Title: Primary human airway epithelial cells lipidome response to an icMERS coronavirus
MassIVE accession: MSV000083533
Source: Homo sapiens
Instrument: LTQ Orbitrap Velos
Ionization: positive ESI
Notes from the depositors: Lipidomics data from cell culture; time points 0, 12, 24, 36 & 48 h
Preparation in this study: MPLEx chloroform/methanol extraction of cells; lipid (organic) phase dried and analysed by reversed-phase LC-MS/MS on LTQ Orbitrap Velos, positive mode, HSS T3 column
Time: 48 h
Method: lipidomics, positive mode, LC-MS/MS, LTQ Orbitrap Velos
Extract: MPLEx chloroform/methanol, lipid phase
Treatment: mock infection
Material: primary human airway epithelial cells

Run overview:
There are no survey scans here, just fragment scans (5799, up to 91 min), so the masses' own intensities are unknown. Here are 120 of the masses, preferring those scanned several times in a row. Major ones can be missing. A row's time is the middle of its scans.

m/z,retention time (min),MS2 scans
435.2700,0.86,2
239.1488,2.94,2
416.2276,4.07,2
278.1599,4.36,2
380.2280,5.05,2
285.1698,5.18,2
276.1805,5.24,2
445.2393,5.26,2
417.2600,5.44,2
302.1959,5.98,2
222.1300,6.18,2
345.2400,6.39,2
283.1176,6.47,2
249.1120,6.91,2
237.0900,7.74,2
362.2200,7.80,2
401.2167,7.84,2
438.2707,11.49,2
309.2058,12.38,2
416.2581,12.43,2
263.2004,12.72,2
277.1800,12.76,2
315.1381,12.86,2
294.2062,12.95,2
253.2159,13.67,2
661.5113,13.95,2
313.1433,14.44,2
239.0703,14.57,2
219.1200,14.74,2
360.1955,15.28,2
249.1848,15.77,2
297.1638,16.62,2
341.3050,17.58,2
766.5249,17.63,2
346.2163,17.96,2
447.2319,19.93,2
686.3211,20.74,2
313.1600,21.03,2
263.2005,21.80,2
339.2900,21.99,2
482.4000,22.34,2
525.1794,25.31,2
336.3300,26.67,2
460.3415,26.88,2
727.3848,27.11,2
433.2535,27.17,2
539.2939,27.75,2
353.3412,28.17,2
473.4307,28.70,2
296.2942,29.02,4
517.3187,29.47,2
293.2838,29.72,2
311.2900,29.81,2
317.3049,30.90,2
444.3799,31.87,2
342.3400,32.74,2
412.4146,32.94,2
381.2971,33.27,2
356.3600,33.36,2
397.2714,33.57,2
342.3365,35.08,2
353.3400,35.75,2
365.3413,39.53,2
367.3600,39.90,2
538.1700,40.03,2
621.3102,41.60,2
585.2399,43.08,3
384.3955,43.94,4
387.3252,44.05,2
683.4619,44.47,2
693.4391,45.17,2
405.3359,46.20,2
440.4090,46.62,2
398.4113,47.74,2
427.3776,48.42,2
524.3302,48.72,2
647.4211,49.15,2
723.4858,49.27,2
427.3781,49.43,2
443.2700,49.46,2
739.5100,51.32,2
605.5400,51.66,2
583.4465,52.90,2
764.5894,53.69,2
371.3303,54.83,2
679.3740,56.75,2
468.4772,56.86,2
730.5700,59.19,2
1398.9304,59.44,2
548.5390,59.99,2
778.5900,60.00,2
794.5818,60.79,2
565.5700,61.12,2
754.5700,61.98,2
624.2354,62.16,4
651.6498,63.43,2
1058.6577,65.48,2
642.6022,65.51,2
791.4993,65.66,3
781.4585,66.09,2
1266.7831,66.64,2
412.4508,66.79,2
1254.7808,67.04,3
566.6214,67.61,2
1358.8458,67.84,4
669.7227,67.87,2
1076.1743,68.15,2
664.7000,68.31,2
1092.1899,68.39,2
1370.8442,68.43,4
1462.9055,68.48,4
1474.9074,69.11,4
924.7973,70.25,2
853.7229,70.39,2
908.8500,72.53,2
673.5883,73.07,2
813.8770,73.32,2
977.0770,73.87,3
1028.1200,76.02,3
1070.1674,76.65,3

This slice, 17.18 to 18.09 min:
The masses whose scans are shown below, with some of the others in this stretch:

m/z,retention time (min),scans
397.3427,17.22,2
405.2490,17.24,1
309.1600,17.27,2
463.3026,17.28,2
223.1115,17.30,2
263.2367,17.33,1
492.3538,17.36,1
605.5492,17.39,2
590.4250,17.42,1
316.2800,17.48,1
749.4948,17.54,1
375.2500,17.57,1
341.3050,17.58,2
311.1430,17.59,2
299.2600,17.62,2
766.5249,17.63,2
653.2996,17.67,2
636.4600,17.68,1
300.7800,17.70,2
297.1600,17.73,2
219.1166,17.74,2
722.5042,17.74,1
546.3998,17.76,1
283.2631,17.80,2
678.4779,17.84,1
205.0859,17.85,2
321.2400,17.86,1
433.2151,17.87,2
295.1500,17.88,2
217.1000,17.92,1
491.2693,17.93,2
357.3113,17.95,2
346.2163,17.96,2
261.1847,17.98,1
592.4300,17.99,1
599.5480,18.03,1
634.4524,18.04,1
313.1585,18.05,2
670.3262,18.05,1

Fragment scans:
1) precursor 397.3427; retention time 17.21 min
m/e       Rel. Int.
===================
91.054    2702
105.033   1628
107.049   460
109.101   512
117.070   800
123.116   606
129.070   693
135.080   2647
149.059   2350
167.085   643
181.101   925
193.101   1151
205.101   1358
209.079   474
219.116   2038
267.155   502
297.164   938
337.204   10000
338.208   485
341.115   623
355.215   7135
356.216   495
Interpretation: Small ions: 129.070 C10H9+, 123.116 C9H15+, 117.070 C9H9+, 109.101 C8H13+, 91.054 C7H7+.

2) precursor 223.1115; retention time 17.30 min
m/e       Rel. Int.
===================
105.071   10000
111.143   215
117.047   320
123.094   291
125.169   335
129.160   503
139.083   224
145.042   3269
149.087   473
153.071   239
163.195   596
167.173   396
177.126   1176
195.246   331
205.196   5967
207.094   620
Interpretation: Ion formula C16H15O+; adduct and structure open. A better scan would help confirm this. Some main peaks are unassigned, so the spectrum may be mixed.

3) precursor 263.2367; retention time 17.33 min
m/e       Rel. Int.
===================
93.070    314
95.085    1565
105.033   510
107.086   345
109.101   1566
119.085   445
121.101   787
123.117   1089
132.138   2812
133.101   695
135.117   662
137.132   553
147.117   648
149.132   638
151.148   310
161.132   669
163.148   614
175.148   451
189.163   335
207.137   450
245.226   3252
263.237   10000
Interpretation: Ion formula C18H31O+; adduct and structure open. Class: Fatty Acyls.
Peak assignments: m/z 93.070 C7H9+ (C11H22O lost); m/z 95.085 C7H11+ (C11H20O lost); m/z 107.086 C8H11+ (C10H20O lost); m/z 109.101 C8H13+ (C10H18O lost); m/z 119.085 C9H11+ (C9H20O lost); m/z 121.101 C9H13+ (C9H18O lost); m/z 123.117 C9H15+ (C9H16O lost); m/z 133.101 C10H13+ (C8H18O lost); m/z 135.117 C10H15+ (C8H16O lost); m/z 137.132 C10H17+ (C8H14O lost); m/z 147.117 C11H15+ (C7H16O lost); m/z 149.132 C11H17+ (C7H14O lost); m/z 151.148 C11H19+ (C7H12O lost); m/z 161.132 C12H17+ (C6H14O lost); m/z 163.148 C12H19+ (C6H12O lost); m/z 175.148 C13H19+ (C5H12O lost); m/z 189.163 C14H21+ (C4H10O lost); m/z 245.226 C18H29+ (H2O lost); m/z 263.237 C18H31O+ precursor

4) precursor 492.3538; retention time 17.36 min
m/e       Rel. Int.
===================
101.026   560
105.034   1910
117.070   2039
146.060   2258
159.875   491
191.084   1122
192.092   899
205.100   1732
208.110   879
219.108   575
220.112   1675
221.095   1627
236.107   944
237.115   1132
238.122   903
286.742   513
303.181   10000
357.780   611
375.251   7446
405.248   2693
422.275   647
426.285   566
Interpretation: Small ions: 117.070 C9H9+. Ranked ion formulas (unconfirmed): C25H50NO8+ 0.28.

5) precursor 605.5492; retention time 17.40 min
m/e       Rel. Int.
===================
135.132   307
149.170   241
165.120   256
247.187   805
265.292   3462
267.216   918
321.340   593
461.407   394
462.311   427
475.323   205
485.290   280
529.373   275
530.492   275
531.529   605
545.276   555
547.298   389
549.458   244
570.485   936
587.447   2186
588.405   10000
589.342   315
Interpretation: Ion formula C39H73O4+; adduct and structure open. A better scan would help confirm this. Some main peaks are unassigned, so the spectrum may be mixed.

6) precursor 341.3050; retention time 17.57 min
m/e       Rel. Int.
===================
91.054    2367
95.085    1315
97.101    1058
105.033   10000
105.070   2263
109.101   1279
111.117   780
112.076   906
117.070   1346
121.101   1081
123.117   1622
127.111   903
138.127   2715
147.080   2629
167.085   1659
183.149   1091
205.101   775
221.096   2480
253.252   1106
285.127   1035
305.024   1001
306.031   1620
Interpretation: Ion C21H41O3+, likely [M+H]+ of C21H40O3; structure open.

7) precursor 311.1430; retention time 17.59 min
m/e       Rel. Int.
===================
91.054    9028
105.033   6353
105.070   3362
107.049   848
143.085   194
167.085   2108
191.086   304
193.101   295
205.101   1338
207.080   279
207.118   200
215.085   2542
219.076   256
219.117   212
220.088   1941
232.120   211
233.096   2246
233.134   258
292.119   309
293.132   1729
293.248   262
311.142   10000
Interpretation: Ion formula C23H19O+; adduct and structure open.
Peak assignments: m/z 91.054 C7H7+; m/z 105.033 C7H5O+; m/z 105.070 C8H9+; m/z 107.049 C7H7O+; m/z 167.085 C13H11+ (C10H8O lost); m/z 205.101 C16H13+ (C7H6O lost); m/z 215.085 C17H11+ (C6H8O lost); m/z 220.088 C16H12O+•; m/z 233.096 C17H13O+ (C6H6 lost); m/z 293.132 C23H17+ (H2O lost); m/z 311.142 C23H19O+ precursor

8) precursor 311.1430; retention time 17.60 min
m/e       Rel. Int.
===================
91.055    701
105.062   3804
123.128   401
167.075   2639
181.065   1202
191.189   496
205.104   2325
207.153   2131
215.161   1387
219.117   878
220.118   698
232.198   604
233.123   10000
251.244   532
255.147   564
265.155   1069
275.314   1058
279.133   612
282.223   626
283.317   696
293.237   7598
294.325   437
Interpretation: Ion formula C23H19O+; adduct and structure open. A better scan would help confirm this. Some main peaks are unassigned, so the spectrum may be mixed.

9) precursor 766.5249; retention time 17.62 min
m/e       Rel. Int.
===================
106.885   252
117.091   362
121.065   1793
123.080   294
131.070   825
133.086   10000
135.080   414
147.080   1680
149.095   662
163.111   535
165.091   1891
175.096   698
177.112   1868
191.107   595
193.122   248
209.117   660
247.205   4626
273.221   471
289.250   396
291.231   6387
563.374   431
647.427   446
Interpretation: [M+NH4]+ of C39H72O13; a weak lead is CCCCCCCCCc1ccc(OCCOCCOCCOCCOCCOCCOCCOCCOCCOCCOCCOCCO)cc1 or something close to it.
Ranked candidates for C39H72O13 [M+NH4]+: CCCCCCCCCc1ccc(OCCOCCOCCOCCOCCOCCOCCOCCOCCOCCOCCOCCO)cc1, p=20%; CCC(C)CCC(CC)c1ccc(OCCOCCOCCOCCOCCOCCOCCOCCOCCOCCOCCOCCO)cc1, p=4%; CCCCCCC(C)(C)c1ccc(OCCOCCOCCOCCOCCOCCOCCOCCOCCOCCOCCOCCO)cc1, p=3%; something else, p=73%
Peak assignments: m/z 121.065 C8H9O+; m/z 131.070 C6H11O3+; m/z 133.086 C6H13O3+; m/z 135.080 C9H11O+; m/z 147.080 C10H11O+; m/z 149.095 C10H13O+; m/z 163.111 C11H15O+; m/z 165.091 C10H13O2+; m/z 175.096 C8H15O4+; m/z 177.112 C8H17O4+; m/z 191.107 C12H15O2+; m/z 209.117 C12H17O3+; m/z 247.205 C17H27O+; m/z 273.221 C19H29O+; m/z 291.231 C19H31O2+

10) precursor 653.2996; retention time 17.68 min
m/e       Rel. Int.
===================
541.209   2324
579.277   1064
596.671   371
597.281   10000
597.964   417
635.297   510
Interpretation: Ranked ion formulas (unconfirmed): C40H42N2NaO5+ 0.36.

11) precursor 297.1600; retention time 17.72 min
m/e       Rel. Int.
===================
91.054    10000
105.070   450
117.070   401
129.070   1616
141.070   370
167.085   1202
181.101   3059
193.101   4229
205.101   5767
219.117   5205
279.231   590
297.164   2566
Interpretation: Small ions: 129.070 C10H9+, 91.054 C7H7+.

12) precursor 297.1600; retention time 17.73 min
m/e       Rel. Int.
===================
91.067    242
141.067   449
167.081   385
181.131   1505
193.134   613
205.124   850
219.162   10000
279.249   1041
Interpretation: Ranked ion formulas (unconfirmed): C18H21N2O2+ 0.42.

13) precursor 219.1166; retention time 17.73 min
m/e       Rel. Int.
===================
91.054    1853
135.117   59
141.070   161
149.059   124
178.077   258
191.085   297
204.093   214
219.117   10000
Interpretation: Tentative composition C17H15+.
Peak assignments: m/z 91.054 C7H7+ (C10H8 lost); m/z 141.070 C11H9+ (C6H6 lost); m/z 178.077 C14H10+•; m/z 191.085 C15H11+ (C2H4 lost); m/z 204.093 C16H12+•; m/z 219.117 C17H15+ precursor

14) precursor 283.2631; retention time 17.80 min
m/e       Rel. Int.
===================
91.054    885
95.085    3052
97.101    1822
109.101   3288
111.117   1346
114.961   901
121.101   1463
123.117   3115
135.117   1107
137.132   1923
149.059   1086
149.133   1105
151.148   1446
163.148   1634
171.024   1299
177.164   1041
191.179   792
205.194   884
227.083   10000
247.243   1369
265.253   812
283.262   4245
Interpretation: Ion C18H35O2+, likely [M+H]+ of C18H34O2; structure open.
Peak assignments: m/z 91.054 C7H7+; m/z 95.085 C7H11+ (C11H24O2 lost); m/z 97.101 C7H13+ (C11H22O2 lost); m/z 109.101 C8H13+ (C10H22O2 lost); m/z 111.117 C8H15+ (C10H20O2 lost); m/z 121.101 C9H13+; m/z 123.117 C9H15+ (C9H20O2 lost); m/z 135.117 C10H15+; m/z 137.132 C10H17+ (C8H18O2 lost); m/z 149.133 C11H17+; m/z 151.148 C11H19+ (C7H16O2 lost); m/z 205.194 C15H25+; m/z 247.243 C18H31+ (2 H2O lost); m/z 265.253 C18H33O+ (H2O lost); m/z 283.262 C18H35O2+ precursor

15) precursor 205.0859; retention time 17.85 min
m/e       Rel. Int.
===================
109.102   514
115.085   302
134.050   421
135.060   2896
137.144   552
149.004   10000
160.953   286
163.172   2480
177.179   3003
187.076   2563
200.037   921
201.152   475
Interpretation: Tentative composition C12H13O3+. A better scan would help confirm this. Some main peaks are unassigned, so the spectrum may be mixed.

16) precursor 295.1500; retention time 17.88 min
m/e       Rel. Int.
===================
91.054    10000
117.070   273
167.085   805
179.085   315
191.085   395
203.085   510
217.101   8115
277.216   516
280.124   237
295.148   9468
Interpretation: Tentative composition C23H19+.
Peak assignments: m/z 91.054 C7H7+; m/z 167.085 C13H11+ (C10H8 lost); m/z 203.085 C16H11+ (C7H8 lost); m/z 217.101 C17H13+ (C6H6 lost); m/z 295.148 C23H19+ precursor

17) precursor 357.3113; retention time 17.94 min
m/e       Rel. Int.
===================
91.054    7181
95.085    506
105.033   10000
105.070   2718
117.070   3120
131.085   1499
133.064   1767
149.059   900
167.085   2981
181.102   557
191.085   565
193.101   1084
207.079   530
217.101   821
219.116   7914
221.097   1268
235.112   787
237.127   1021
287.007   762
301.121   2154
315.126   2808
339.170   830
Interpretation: Small ions: 131.085 C10H11+, 117.070 C9H9+, 105.070 C8H9+, 95.085 C7H11+, 91.054 C7H7+.

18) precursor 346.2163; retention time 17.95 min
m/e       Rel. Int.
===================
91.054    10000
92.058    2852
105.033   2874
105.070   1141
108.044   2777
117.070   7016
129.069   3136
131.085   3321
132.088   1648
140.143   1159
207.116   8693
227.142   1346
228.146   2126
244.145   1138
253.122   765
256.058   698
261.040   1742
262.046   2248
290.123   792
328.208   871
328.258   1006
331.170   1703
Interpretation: Tentative composition C24H28NO+.
Peak assignments: m/z 91.054 C7H7+; m/z 105.033 C7H5O+; m/z 105.070 C8H9+; m/z 108.044 C6H6NO+; m/z 117.070 C9H9+; m/z 129.069 C10H9+; m/z 131.085 C10H11+; m/z 140.143 C9H18N+; m/z 207.116 C16H15+ (C8H13NO lost); m/z 227.142 C16H19O+ (C8H9N lost)

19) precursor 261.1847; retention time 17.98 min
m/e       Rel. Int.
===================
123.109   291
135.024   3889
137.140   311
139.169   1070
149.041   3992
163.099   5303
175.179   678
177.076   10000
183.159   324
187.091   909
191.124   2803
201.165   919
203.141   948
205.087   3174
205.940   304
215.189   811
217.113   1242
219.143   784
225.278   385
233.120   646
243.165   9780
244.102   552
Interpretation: Tentative composition C17H25O2+. A better scan would help confirm this. Some main peaks are unassigned, so the spectrum may be mixed.

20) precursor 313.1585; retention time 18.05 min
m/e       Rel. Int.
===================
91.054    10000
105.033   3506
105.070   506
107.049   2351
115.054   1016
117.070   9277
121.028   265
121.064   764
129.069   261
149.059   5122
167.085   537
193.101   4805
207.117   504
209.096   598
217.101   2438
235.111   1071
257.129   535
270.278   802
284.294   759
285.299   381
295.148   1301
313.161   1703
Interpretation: Tentative composition C23H21O+. Another ion of the same compound would help confirm this.
Peak assignments: m/z 91.054 C7H7+; m/z 105.033 C7H5O+; m/z 105.070 C8H9+; m/z 107.049 C7H7O+; m/z 115.054 C9H7+ (C14H14O lost); m/z 117.070 C9H9+ (C14H12O lost); m/z 121.064 C8H9O+ (C15H12 lost); m/z 167.085 C13H11+ (C10H10O lost); m/z 193.101 C15H13+ (C8H8O lost); m/z 207.117 C16H15+ (C7H6O lost); m/z 209.096 C15H13O+ (C8H8 lost); m/z 217.101 C17H13+ (C6H8O lost); m/z 235.111 C17H15O+ (C6H6 lost); m/z 295.148 C23H19+ (H2O lost); m/z 313.161 C23H21O+ precursor

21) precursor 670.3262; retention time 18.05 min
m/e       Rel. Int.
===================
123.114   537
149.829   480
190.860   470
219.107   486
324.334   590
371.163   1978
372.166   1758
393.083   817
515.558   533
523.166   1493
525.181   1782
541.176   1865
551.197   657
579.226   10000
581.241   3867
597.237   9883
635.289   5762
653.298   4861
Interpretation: Losses from the precursor: NH3 to 653.298, H2O + NH3 to 635.289.

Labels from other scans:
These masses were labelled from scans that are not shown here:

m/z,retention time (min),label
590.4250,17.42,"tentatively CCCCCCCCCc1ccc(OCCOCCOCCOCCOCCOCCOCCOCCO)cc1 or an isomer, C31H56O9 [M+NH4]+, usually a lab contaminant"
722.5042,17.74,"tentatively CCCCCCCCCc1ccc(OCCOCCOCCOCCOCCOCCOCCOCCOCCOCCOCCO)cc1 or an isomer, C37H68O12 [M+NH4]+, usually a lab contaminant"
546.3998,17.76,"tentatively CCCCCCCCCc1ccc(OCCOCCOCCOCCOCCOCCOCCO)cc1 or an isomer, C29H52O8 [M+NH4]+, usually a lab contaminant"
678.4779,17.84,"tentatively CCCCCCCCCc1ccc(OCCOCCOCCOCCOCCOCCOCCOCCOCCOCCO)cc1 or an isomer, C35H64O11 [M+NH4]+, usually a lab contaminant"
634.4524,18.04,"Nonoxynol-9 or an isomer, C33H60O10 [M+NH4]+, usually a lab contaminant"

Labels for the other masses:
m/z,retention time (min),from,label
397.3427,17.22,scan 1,unknown
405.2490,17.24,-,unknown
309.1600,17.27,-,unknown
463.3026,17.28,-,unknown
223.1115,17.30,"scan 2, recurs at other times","probably C16H15O+ (the spectrum may be mixed) (perhaps background, or a peak's tail)"
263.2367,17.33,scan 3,C18H31O+
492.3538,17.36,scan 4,unknown
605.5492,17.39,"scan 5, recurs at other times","probably C39H73O4+ (the spectrum may be mixed) (perhaps background, or a peak's tail)"
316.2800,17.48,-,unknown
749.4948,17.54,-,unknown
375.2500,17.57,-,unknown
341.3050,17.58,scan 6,probably C21H40O3 [M+H]+
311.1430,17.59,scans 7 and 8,C23H19O+
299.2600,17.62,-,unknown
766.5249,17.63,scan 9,"tentatively CCCCCCCCCc1ccc(OCCOCCOCCOCCOCCOCCOCCOCCOCCOCCOCCOCCO)cc1 or an isomer, C39H72O13 [M+NH4]+, usually a lab contaminant"
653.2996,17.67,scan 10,unknown
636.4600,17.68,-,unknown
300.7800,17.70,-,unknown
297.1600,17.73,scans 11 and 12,unknown
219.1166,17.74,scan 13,tentatively C17H15+
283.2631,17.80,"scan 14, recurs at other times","probably C18H34O2 [M+H]+ (perhaps background, or a peak's tail)"
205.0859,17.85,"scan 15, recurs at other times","tentatively C12H13O3+ (the spectrum may be mixed) (perhaps background, or a peak's tail)"
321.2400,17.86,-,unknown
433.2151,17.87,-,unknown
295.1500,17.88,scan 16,tentatively C23H19+
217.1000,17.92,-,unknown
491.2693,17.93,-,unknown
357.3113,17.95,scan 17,unknown
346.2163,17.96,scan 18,tentatively C24H28NO+
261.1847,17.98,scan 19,tentatively C17H25O2+ (the spectrum may be mixed)
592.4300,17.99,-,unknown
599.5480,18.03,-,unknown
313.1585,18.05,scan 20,tentatively C23H21O+
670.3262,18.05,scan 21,unknown